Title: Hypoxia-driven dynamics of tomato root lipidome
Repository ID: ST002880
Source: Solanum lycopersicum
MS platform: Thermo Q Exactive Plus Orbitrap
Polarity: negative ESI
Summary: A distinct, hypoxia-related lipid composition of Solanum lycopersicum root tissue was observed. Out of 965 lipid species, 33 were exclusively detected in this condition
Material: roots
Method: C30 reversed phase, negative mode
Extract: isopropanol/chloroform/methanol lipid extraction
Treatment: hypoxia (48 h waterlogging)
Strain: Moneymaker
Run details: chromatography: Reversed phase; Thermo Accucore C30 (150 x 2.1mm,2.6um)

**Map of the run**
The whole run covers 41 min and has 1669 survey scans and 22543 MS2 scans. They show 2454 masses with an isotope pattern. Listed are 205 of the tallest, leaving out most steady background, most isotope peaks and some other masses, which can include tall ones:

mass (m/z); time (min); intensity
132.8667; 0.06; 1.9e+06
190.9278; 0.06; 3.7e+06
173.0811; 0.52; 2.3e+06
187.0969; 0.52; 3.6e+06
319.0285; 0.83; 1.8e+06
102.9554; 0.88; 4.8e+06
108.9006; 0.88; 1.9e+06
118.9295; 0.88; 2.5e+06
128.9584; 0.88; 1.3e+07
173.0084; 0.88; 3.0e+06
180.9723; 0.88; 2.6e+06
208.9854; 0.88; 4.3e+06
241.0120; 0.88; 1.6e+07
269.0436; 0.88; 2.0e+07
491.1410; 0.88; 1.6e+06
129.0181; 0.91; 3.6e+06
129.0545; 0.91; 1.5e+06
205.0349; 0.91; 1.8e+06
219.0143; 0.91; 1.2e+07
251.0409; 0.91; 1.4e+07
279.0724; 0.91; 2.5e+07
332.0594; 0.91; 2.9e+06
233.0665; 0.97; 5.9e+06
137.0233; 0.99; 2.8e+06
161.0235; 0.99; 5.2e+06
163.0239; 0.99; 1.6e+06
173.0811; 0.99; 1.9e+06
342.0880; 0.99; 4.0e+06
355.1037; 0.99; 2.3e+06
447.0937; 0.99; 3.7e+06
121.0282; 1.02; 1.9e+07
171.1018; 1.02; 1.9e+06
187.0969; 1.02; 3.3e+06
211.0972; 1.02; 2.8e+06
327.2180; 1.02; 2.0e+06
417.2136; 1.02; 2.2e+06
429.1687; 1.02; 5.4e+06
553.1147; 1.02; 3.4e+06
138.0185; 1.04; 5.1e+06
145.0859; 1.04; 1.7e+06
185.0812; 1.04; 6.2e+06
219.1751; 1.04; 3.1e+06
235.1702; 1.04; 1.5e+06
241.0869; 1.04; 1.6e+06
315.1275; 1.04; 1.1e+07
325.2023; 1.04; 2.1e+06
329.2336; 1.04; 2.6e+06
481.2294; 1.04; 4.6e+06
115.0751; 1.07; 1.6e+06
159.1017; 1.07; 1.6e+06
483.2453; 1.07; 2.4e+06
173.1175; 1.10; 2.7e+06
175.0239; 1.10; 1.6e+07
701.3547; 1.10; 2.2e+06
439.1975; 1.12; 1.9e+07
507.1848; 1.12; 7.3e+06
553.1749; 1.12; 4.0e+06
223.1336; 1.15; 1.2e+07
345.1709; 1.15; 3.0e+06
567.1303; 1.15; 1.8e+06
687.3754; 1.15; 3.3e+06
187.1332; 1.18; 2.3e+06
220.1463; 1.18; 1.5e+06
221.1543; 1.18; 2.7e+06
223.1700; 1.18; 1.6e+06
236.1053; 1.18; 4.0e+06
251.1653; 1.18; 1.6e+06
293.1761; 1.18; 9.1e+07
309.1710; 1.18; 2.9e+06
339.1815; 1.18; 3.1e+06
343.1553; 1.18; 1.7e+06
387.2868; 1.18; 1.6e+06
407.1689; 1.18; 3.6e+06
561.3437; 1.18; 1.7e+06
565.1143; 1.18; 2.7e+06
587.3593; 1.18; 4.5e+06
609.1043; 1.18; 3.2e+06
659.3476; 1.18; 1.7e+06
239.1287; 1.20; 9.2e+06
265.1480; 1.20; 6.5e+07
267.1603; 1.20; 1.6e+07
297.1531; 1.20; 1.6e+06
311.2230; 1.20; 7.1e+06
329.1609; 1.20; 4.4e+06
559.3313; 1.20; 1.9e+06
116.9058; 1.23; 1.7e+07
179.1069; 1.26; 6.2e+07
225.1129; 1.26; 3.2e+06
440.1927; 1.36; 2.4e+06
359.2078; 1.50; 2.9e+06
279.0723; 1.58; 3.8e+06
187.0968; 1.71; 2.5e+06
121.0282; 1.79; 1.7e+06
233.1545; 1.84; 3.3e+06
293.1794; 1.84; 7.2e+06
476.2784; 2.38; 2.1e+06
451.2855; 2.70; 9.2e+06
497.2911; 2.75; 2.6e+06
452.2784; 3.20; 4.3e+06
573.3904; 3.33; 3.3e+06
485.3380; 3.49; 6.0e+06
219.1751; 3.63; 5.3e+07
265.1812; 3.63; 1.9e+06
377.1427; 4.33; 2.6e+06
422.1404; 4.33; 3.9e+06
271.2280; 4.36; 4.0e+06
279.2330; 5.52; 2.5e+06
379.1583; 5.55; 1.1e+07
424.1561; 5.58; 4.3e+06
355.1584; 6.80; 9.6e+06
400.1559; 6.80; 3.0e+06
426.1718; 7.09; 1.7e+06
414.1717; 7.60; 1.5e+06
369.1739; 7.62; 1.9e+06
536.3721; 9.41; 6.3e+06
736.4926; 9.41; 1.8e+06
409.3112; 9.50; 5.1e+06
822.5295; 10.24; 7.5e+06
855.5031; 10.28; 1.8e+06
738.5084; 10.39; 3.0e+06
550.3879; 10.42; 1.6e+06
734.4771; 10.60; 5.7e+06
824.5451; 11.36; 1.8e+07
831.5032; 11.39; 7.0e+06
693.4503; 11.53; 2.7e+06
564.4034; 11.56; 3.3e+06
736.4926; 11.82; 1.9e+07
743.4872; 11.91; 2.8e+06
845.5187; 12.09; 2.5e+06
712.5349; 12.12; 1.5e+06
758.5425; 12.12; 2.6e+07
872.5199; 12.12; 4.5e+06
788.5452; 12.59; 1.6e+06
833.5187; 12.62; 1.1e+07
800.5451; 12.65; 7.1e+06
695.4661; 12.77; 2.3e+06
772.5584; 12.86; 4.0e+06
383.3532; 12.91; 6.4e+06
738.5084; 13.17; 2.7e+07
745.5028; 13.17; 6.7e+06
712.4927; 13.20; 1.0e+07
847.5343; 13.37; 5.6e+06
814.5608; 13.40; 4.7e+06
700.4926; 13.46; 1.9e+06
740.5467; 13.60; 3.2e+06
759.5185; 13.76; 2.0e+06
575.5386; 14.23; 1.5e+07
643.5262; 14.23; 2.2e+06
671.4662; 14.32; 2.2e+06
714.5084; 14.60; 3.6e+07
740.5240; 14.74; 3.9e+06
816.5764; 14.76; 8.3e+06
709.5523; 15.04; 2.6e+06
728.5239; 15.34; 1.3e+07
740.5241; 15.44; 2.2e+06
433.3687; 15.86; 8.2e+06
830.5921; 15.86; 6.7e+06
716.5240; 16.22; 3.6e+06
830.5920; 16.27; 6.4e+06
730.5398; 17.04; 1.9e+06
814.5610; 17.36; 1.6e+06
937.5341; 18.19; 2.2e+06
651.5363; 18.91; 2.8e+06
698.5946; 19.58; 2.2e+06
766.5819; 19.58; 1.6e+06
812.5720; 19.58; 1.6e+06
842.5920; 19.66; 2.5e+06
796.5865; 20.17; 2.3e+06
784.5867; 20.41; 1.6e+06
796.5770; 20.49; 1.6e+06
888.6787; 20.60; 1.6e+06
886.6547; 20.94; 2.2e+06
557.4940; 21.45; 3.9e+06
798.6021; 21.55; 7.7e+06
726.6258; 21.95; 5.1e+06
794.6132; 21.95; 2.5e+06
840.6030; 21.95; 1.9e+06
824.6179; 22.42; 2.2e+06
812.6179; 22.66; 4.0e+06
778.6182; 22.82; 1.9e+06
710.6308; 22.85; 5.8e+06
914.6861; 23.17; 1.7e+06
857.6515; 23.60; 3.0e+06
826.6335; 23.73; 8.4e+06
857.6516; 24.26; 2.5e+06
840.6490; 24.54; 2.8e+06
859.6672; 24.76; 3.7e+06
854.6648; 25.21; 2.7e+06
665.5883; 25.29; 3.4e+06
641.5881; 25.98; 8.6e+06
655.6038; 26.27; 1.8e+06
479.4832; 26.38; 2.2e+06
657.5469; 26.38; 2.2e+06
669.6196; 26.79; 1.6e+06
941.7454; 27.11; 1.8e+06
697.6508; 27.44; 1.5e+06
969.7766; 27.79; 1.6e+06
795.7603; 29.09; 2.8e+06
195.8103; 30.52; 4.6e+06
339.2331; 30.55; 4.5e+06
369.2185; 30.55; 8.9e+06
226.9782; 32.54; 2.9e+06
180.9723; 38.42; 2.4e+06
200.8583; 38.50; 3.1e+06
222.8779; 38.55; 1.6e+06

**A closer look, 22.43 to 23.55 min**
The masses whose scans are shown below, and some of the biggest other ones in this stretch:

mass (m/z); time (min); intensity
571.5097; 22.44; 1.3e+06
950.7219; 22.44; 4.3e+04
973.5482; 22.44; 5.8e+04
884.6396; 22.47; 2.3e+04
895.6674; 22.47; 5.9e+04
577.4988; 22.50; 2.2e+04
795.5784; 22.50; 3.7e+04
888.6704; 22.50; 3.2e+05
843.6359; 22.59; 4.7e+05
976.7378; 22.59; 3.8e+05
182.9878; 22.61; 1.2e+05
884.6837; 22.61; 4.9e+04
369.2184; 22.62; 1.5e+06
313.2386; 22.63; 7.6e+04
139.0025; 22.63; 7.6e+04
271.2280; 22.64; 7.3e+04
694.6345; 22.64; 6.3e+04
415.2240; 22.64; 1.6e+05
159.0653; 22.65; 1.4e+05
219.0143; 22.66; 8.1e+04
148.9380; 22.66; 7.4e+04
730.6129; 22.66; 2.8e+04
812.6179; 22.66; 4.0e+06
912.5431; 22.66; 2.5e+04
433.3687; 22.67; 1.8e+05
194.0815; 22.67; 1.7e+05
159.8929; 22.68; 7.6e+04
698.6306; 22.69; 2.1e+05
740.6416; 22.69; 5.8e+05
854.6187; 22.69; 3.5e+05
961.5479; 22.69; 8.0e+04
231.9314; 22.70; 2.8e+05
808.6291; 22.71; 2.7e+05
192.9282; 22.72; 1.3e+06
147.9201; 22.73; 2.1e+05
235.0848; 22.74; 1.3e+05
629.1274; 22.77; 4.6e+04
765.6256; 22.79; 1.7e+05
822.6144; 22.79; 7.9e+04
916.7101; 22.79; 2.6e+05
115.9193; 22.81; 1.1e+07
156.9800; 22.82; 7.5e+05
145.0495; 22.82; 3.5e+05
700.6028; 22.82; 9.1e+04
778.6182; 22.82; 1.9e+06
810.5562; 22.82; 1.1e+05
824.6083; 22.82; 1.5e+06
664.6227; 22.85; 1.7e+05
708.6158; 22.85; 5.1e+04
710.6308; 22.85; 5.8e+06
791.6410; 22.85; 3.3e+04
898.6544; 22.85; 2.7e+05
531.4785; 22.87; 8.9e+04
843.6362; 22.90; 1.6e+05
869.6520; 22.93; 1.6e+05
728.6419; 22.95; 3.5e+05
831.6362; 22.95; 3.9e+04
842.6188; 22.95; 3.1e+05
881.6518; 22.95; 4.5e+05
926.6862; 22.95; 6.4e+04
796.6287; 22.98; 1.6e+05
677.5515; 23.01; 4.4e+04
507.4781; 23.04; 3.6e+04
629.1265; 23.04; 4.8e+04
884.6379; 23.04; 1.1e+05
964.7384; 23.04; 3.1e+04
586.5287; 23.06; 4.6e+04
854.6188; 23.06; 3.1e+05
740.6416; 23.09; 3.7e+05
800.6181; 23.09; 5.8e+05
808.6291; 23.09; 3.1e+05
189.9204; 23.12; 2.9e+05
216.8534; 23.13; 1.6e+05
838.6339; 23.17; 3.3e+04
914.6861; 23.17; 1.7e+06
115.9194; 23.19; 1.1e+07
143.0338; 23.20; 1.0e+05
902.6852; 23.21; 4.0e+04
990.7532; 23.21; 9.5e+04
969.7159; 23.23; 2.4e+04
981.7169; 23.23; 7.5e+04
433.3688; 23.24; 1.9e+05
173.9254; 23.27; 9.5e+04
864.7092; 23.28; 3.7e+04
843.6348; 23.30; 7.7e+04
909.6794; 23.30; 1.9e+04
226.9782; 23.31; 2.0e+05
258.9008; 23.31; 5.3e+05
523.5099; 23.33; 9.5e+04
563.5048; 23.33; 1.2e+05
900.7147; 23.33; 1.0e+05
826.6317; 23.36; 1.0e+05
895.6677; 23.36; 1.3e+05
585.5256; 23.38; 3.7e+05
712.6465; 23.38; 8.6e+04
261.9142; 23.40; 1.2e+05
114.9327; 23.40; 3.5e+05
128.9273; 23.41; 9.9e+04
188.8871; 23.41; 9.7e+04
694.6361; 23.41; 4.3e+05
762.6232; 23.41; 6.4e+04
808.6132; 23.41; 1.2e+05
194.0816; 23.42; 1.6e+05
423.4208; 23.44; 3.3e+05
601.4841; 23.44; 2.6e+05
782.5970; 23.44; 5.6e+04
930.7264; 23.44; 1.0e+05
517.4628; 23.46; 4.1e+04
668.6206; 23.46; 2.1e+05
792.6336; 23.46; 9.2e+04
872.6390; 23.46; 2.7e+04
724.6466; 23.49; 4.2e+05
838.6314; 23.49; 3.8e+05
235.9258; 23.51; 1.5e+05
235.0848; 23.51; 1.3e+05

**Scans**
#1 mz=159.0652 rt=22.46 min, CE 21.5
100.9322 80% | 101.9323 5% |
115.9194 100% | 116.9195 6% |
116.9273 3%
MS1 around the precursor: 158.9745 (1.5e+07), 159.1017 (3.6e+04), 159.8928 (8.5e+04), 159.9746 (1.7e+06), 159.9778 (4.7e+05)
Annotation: Likely inorganic or metal-containing ion. Estimated probability 0.80. The spectrum may be mixed.

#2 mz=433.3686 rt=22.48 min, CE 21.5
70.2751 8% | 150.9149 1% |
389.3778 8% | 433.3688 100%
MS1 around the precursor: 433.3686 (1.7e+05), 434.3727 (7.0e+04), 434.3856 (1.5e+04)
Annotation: Composition C28H49O3-; not identified further. This scan alone may not settle the call.

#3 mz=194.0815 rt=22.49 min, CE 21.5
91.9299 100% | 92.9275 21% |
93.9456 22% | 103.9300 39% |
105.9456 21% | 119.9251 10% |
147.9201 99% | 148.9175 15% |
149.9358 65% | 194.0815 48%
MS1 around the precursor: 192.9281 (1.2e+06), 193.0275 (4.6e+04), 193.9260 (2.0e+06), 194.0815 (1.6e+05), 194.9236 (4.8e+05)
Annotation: Likely inorganic or metal-containing ion. Estimated probability 0.80. The spectrum may be mixed.

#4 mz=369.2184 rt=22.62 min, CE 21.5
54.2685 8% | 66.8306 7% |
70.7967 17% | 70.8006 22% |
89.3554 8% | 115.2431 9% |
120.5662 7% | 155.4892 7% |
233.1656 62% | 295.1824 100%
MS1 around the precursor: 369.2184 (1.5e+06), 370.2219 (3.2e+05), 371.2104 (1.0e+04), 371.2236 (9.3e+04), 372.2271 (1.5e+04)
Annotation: Best ion formula, uncertain: C22H29N2O3-. Estimated probability 0.70.
Assigned peaks: m/z 233.1656 C14H21N2O- | m/z 295.1824 C19H23N2O- (C3H6O2 lost)

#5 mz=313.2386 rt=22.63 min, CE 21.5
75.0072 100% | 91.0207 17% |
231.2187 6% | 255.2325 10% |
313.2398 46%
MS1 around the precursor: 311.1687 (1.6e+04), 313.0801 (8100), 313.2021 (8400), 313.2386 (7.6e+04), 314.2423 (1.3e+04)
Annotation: Likely formula C18H34O4 ([M-H]-, ion C18H33O4-). Some main peaks are unassigned, so the spectrum may be mixed.

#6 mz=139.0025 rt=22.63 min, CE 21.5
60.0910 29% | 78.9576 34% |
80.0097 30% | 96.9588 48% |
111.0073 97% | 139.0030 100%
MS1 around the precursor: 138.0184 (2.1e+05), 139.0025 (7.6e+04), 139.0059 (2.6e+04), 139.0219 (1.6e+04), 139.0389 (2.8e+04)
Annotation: Likely inorganic or metal-containing ion. This scan alone may not settle the call. Estimated probability 0.78. The spectrum may be mixed.

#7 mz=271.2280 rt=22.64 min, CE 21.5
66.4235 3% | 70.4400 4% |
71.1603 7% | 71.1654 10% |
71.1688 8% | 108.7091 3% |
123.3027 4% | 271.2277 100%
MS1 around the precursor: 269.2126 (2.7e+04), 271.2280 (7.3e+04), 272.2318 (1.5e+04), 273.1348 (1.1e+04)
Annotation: Best ion formula, uncertain: C16H31O3-. This scan alone may not settle the call.

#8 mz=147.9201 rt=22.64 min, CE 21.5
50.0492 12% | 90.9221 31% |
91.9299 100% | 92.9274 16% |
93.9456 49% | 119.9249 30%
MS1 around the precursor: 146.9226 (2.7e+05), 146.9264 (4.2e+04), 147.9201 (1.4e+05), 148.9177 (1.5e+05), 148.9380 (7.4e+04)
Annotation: Likely inorganic or metal-containing ion. Estimated probability 0.80.

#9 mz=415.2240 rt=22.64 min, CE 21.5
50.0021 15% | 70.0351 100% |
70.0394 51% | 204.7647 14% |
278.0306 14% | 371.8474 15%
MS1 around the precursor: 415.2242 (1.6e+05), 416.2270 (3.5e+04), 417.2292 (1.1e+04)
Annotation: Best ion formula, uncertain: C23H31N2O5-. This scan alone may not settle the call. Some main peaks are unassigned, so the spectrum may be mixed.

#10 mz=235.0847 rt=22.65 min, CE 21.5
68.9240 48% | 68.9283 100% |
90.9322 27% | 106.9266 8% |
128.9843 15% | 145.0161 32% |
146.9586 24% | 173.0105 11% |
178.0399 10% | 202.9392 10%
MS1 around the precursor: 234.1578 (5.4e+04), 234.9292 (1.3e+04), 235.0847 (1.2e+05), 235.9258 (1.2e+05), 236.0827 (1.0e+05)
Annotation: Likely inorganic or metal-containing ion. This scan alone may not settle the call. Estimated probability 0.78.

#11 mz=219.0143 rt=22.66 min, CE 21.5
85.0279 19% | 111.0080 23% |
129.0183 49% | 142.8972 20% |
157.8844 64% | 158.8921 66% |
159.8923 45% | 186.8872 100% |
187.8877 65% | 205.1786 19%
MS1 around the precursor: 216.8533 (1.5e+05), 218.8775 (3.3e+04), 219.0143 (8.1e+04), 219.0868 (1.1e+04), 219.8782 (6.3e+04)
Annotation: Likely inorganic or metal-containing ion. Estimated probability 0.80.

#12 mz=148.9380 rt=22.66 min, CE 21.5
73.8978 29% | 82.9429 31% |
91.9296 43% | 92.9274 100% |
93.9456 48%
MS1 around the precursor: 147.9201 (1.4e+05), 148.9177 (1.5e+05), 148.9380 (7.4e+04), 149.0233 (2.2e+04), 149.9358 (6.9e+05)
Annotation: Likely inorganic or metal-containing ion. Estimated probability 0.65. The spectrum may be mixed.

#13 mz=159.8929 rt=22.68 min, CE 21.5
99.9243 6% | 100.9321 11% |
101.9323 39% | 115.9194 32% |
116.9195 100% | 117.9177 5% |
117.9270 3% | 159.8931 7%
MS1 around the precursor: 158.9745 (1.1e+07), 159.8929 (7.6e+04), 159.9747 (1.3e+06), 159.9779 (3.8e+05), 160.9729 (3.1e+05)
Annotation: Likely inorganic or metal-containing ion. Estimated probability 0.80. The spectrum may be mixed.

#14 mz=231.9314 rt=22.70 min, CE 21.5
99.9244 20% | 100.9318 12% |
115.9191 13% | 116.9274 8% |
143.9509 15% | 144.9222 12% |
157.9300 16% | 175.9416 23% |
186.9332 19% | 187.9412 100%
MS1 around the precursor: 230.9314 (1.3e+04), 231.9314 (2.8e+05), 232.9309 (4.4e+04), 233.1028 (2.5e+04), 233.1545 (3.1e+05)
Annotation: Likely inorganic or metal-containing ion. Estimated probability 0.80.

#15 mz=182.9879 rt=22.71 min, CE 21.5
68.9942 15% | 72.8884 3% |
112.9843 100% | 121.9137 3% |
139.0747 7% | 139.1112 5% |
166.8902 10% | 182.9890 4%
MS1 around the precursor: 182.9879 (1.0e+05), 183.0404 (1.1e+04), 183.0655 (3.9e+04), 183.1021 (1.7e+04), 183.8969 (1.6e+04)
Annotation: Likely inorganic or metal-containing ion. Estimated probability 0.80.

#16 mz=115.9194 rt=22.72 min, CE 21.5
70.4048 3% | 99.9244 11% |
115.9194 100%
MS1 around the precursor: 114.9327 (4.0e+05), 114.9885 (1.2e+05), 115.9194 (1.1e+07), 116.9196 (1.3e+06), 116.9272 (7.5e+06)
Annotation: Likely inorganic or metal-containing ion. This scan alone may not settle the call. Estimated probability 0.78.

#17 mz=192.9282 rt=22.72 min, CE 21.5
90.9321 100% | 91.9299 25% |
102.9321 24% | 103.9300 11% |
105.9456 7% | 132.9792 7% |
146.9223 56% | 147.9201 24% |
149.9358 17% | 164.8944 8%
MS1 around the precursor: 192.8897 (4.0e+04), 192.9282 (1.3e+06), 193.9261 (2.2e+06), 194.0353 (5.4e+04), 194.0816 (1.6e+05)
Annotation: Likely inorganic or metal-containing ion. Estimated probability 0.80.

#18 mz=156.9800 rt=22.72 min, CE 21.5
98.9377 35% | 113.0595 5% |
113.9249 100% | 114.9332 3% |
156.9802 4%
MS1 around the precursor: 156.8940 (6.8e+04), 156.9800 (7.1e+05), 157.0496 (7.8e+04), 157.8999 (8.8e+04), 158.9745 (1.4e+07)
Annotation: Likely inorganic or metal-containing ion. Estimated probability 0.80.

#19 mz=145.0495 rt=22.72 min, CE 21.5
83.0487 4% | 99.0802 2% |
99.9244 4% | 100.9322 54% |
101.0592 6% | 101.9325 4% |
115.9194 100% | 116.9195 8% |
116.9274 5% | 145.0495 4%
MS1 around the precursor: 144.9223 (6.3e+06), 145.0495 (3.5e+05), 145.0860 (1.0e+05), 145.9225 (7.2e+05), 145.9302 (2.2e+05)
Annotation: Likely inorganic or metal-containing ion. Estimated probability 0.80. The spectrum may be mixed.

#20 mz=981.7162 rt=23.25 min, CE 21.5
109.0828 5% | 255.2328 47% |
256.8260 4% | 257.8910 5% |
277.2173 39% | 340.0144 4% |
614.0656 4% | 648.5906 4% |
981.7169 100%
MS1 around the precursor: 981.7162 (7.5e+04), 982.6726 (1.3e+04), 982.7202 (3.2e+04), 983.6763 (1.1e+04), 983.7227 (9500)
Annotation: Likely formula C56H103O11P ([M-H]-, ion C56H102O11P-). Estimated probability 0.93. Likely class: Glycerophospholipids.
Chance of each structure for C56H103O11P [M-H]-: CCC=CCC=CCC=CCCCCCCCC(=O)OCC(COP(=O)(O)OCC(CO)OC(=O)CCCCCCCCCCCCCCC)OC(=O)CCCCCCCCCCCCCCC, p=0.13 | CCC=CCC=CCC=CCCCCCCCC(=O)OC(COC(=O)CCCCCCCCCCCCCCC)COP(=O)(O)OCC(CO)OC(=O)CCCCCCCCCCCCCCC, p=0.12 | none of these, p=0.75
Assigned peaks: m/z 255.2328 C16H31O2- | m/z 277.2173 C18H29O2- | m/z 981.7169 C56H102O11P- (precursor)

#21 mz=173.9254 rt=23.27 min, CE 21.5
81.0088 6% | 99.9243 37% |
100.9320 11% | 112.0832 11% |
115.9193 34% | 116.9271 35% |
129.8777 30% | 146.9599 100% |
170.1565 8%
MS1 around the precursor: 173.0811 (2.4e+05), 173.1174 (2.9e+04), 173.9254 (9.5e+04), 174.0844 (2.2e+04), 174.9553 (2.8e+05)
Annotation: Likely inorganic or metal-containing ion. Estimated probability 0.80.

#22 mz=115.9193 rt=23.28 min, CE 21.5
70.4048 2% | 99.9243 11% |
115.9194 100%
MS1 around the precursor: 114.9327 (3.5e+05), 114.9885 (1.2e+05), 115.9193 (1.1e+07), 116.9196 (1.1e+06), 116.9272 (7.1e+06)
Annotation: Likely inorganic or metal-containing ion. This scan alone may not settle the call. Estimated probability 0.78.

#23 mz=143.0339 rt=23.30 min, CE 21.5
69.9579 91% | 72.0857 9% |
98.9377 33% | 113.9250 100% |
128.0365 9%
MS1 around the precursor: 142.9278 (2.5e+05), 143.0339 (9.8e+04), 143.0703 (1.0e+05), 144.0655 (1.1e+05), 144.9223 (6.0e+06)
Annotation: Likely inorganic or metal-containing ion. This scan alone may not settle the call. Estimated probability 0.78. The spectrum may be mixed.

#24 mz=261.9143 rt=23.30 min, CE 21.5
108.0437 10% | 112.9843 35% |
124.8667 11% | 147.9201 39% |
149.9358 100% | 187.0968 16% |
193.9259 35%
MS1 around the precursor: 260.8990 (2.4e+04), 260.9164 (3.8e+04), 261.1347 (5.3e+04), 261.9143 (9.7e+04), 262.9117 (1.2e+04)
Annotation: Likely inorganic or metal-containing ion. Estimated probability 0.80.

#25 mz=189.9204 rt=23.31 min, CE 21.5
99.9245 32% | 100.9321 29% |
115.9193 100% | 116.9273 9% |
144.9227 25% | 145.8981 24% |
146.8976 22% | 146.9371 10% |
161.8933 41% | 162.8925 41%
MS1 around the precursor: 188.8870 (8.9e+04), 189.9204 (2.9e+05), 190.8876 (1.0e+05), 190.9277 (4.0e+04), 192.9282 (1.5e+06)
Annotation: Likely inorganic or metal-containing ion. Estimated probability 0.80.

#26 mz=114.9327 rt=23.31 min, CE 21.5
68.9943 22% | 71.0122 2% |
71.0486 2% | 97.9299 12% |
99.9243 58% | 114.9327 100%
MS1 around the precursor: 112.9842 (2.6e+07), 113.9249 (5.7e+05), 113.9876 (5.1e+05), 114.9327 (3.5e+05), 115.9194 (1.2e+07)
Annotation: Likely inorganic or metal-containing ion. This scan alone may not settle the call. Estimated probability 0.78.

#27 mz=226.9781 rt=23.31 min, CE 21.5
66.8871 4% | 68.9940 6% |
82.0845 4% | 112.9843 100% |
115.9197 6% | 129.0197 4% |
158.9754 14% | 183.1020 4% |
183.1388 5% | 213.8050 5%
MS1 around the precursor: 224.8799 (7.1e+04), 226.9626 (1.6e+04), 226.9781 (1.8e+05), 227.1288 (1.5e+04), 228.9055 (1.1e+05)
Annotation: Likely inorganic or metal-containing ion. This scan alone may not settle the call. Estimated probability 0.78.

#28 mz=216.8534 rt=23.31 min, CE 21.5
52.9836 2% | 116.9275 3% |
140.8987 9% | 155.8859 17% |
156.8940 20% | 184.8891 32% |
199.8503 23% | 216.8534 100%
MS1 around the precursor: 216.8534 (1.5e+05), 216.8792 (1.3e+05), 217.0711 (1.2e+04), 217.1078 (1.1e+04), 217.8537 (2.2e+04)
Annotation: Likely inorganic or metal-containing ion. Estimated probability 0.80. The spectrum may be mixed.

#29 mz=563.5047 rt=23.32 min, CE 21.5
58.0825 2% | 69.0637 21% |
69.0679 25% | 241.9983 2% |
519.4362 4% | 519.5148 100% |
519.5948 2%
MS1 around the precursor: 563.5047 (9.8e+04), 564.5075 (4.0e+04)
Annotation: Composition C36H67O4-; not identified further. Estimated probability 0.96. Likely class: Fatty Acyls.
Chance of each structure for C36H68O4 [M-H]-: 2-[(Z)-hexadec-7-enyl]-3-hexadecylbutanedioic acid, CCCCCCCCC=CCCCCCCC(C(=O)O)C(CCCCCCCCCCCCCCCC)C(=O)O, p=0.10 | none of these, p=0.90
Assigned peaks: m/z 519.5148 C35H67O2- (CO2 lost)

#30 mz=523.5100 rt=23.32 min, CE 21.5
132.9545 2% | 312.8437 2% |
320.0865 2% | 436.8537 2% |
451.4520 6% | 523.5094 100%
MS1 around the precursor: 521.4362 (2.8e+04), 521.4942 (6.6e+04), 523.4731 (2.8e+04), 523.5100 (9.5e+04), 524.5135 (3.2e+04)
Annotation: Best ion formula, uncertain: C34H67O3-.

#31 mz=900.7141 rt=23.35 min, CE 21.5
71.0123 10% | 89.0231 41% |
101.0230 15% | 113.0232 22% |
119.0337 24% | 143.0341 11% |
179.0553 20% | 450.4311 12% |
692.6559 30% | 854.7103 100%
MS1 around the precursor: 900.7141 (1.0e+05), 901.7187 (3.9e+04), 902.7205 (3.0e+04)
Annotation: Composition C51H98NO11-; not identified further. Estimated probability 0.96.
Assigned peaks: m/z 143.0341 C6H7O4- | m/z 179.0553 C6H11O6- | m/z 450.4311 C29H56NO2- | m/z 692.6559 C44H86NO4- | m/z 854.7103 C50H96NO9- (CH2O2 lost)

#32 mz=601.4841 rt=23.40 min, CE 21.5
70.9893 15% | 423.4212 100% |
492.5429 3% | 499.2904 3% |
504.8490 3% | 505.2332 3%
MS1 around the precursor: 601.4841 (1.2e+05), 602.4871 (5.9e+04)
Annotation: Best ion formula, uncertain: C38H65O5-. Estimated probability 0.51.
Assigned peaks: m/z 423.4212 C28H55O2-

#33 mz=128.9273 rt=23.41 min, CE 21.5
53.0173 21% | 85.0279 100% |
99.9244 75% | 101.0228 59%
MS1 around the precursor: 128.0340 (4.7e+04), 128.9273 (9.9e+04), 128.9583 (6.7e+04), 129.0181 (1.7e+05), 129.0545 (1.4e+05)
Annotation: Likely inorganic or metal-containing ion. This scan alone may not settle the call. Estimated probability 0.78. The spectrum may be mixed.

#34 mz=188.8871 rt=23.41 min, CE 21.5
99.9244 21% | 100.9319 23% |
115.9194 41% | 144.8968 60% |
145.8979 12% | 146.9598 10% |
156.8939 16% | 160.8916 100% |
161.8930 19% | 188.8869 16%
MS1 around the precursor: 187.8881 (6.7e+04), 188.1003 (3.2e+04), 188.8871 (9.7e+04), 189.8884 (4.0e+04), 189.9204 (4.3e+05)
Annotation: Likely inorganic or metal-containing ion. Estimated probability 0.80.

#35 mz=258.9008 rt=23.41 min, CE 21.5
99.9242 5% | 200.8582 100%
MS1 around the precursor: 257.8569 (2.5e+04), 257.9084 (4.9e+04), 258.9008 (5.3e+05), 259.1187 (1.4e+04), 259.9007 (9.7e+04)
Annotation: Likely inorganic or metal-containing ion. This scan alone may not settle the call. Estimated probability 0.78.

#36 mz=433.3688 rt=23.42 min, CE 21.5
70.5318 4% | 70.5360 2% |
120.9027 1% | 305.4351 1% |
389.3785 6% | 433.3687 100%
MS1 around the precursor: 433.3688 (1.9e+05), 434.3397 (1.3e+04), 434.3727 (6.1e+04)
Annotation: Composition C28H49O3-; not identified further. This scan alone may not settle the call.

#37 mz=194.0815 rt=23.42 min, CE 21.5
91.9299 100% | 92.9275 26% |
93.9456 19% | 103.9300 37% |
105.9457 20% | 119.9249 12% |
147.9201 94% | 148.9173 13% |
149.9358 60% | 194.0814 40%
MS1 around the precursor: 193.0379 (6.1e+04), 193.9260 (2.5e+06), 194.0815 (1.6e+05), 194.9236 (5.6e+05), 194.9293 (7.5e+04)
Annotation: Likely inorganic or metal-containing ion. Estimated probability 0.80. The spectrum may be mixed.

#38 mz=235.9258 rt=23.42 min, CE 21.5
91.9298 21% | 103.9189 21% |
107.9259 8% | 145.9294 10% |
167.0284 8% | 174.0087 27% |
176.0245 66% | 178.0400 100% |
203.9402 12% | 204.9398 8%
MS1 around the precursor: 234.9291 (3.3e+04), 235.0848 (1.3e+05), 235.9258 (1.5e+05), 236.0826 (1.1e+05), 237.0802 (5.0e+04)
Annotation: Likely inorganic or metal-containing ion. Estimated probability 0.80.

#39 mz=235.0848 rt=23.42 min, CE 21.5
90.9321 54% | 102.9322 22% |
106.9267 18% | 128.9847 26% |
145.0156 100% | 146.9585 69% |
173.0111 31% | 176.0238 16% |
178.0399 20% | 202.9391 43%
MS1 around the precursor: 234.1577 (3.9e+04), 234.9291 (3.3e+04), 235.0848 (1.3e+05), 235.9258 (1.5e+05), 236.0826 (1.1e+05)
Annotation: Likely inorganic or metal-containing ion. This scan alone may not settle the call. Estimated probability 0.78.

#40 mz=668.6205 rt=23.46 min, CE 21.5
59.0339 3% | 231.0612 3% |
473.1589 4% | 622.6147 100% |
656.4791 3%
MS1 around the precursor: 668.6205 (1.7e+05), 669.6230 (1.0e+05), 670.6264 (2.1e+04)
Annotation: Composition C41H82NO5-; not identified further. Estimated probability 0.98. Likely class: Sphingolipids.
Assigned peaks: m/z 622.6147 C40H80NO3- (CH2O2 lost)

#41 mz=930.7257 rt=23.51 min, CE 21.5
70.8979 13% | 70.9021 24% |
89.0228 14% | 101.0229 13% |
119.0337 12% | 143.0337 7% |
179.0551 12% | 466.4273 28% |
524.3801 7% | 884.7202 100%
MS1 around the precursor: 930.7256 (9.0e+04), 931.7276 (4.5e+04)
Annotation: Composition C52H100NO12-; not identified further. Estimated probability 0.98.
Assigned peaks: m/z 179.0551 C6H11O6- | m/z 466.4273 C29H56NO3- | m/z 524.3801 C26H54NO9- | m/z 884.7202 C51H98NO10- (CH2O2 lost)

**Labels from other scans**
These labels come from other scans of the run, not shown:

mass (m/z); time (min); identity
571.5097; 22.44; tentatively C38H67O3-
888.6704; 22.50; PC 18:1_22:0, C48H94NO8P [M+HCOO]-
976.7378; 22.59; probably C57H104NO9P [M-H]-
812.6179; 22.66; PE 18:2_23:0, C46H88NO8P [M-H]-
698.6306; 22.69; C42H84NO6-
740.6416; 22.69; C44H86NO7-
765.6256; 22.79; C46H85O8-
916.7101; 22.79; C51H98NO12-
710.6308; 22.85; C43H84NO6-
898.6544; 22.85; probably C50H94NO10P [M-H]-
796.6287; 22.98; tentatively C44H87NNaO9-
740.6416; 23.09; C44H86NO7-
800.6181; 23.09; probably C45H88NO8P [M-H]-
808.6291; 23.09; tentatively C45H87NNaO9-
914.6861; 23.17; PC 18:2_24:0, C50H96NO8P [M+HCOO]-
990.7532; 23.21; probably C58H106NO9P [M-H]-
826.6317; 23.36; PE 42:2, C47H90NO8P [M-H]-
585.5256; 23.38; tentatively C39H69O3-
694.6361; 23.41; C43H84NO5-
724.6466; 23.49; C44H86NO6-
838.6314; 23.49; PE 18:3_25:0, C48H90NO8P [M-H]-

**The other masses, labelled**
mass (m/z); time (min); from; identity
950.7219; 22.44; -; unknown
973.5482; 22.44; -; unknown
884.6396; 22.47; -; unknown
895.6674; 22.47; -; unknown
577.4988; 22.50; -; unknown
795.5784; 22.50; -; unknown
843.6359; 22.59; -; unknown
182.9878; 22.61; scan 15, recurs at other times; probably an inorganic or metal-containing ion (perhaps background, or a peak's tail)
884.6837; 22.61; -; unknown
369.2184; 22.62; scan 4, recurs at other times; tentatively C22H29N2O3- (perhaps background, or a peak's tail)
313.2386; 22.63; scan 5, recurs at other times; probably C18H34O4 [M-H]- (the spectrum may be mixed) (perhaps background, or a peak's tail)
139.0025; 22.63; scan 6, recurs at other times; probably an inorganic or metal-containing ion (perhaps background, or a peak's tail)
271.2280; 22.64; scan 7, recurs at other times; tentatively C16H31O3- (perhaps background, or a peak's tail)
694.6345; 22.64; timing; probably [M-H]- of the molecule that gives 740.6416 (C43H85NO5)
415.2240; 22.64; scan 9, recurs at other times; tentatively C23H31N2O5- (the spectrum may be mixed) (perhaps background, or a peak's tail)
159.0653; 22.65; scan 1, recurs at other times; probably an inorganic or metal-containing ion (perhaps background, or a peak's tail)
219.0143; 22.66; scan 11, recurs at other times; probably an inorganic or metal-containing ion (perhaps background, or a peak's tail)
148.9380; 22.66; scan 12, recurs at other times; probably an inorganic or metal-containing ion (perhaps background, or a peak's tail)
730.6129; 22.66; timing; probably [M+Cl]- of the molecule that gives 740.6416 (C43H85NO5)
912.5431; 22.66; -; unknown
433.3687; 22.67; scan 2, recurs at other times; probably C28H49O3- (perhaps background, or a peak's tail)
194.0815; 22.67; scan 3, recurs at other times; probably an inorganic or metal-containing ion (perhaps background, or a peak's tail)
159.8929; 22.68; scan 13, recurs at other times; probably an inorganic or metal-containing ion (perhaps background, or a peak's tail)
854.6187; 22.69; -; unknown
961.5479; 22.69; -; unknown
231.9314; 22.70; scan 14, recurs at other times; probably an inorganic or metal-containing ion (perhaps background, or a peak's tail)
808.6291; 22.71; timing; probably [M+HCOO+HCOONa]- of the molecule that gives 740.6416 (C43H85NO5)
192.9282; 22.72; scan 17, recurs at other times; probably an inorganic or metal-containing ion (perhaps background, or a peak's tail)
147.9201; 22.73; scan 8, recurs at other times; probably an inorganic or metal-containing ion (perhaps background, or a peak's tail)
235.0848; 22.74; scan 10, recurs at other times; probably an inorganic or metal-containing ion (perhaps background, or a peak's tail)
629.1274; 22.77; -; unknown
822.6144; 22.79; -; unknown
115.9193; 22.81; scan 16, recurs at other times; probably an inorganic or metal-containing ion (perhaps background, or a peak's tail)
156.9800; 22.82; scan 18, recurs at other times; probably an inorganic or metal-containing ion (perhaps background, or a peak's tail)
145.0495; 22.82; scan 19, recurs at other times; probably an inorganic or metal-containing ion (perhaps background, or a peak's tail)
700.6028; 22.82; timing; probably [M+Cl]- of the molecule that gives 710.6308 (C42H83NO4)
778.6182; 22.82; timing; probably [M+HCOO+HCOONa]- of the molecule that gives 710.6308 (C42H83NO4)
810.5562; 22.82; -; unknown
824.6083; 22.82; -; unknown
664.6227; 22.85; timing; probably [M-H]- of the molecule that gives 710.6308 (C42H83NO4)
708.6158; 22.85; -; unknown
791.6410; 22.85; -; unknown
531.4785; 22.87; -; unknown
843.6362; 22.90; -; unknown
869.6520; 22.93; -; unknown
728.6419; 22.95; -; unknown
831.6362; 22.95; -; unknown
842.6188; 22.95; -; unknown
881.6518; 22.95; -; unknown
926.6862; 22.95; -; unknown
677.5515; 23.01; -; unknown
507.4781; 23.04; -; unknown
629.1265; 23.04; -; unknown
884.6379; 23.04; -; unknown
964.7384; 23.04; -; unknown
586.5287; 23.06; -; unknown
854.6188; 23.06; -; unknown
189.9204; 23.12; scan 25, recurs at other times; probably an inorganic or metal-containing ion (perhaps background, or a peak's tail)
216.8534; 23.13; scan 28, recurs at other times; probably an inorganic or metal-containing ion (perhaps background, or a peak's tail)
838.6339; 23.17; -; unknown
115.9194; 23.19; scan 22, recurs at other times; probably an inorganic or metal-containing ion (perhaps background, or a peak's tail)
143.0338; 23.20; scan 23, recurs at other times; probably an inorganic or metal-containing ion (perhaps background, or a peak's tail)
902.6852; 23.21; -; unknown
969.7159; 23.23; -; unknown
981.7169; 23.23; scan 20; probably C56H103O11P [M-H]-
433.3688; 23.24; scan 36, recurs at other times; probably C28H49O3- (perhaps background, or a peak's tail)
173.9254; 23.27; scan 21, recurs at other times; probably an inorganic or metal-containing ion (perhaps background, or a peak's tail)
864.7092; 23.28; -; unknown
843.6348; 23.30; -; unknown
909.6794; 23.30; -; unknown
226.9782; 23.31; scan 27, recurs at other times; probably an inorganic or metal-containing ion (perhaps background, or a peak's tail)
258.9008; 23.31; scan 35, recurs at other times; probably an inorganic or metal-containing ion (perhaps background, or a peak's tail)
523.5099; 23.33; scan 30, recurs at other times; tentatively C34H67O3- (perhaps background, or a peak's tail)
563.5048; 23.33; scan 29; C36H67O4-
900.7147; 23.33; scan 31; C51H98NO11-
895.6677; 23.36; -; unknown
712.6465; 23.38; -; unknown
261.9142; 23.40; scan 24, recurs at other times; probably an inorganic or metal-containing ion (perhaps background, or a peak's tail)
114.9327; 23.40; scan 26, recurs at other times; probably an inorganic or metal-containing ion (perhaps background, or a peak's tail)
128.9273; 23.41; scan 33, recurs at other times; probably an inorganic or metal-containing ion (perhaps background, or a peak's tail)
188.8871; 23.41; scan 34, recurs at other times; probably an inorganic or metal-containing ion (perhaps background, or a peak's tail)
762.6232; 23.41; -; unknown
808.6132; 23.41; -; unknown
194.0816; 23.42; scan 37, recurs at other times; probably an inorganic or metal-containing ion (perhaps background, or a peak's tail)
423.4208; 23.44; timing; probably an in-source fragment of the molecule that gives 601.4841 (tentatively C38H65O5-)
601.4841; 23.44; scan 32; tentatively C38H65O5-
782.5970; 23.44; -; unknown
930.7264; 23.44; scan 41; C52H100NO12-
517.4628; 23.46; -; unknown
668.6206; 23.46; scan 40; C41H82NO5-
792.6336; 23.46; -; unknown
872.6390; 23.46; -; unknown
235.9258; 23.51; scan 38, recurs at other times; probably an inorganic or metal-containing ion (perhaps background, or a peak's tail)
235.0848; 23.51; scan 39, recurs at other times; probably an inorganic or metal-containing ion (perhaps background, or a peak's tail)

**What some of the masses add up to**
- At 22.69 min, 4 masses probably come from one molecule, C43H85NO5: 740.6416 [M+HCOO]-, 694.6345 [M-H]-, 730.6129 [M+Cl]- and 808.6291 [M+HCOO+HCOONa]-.
- At 22.85 min, 4 masses probably come from one molecule, C42H83NO4: 710.6308 [M+HCOO]-, 664.6227 [M-H]-, 700.6028 [M+Cl]- and 778.6182 [M+HCOO+HCOONa]-.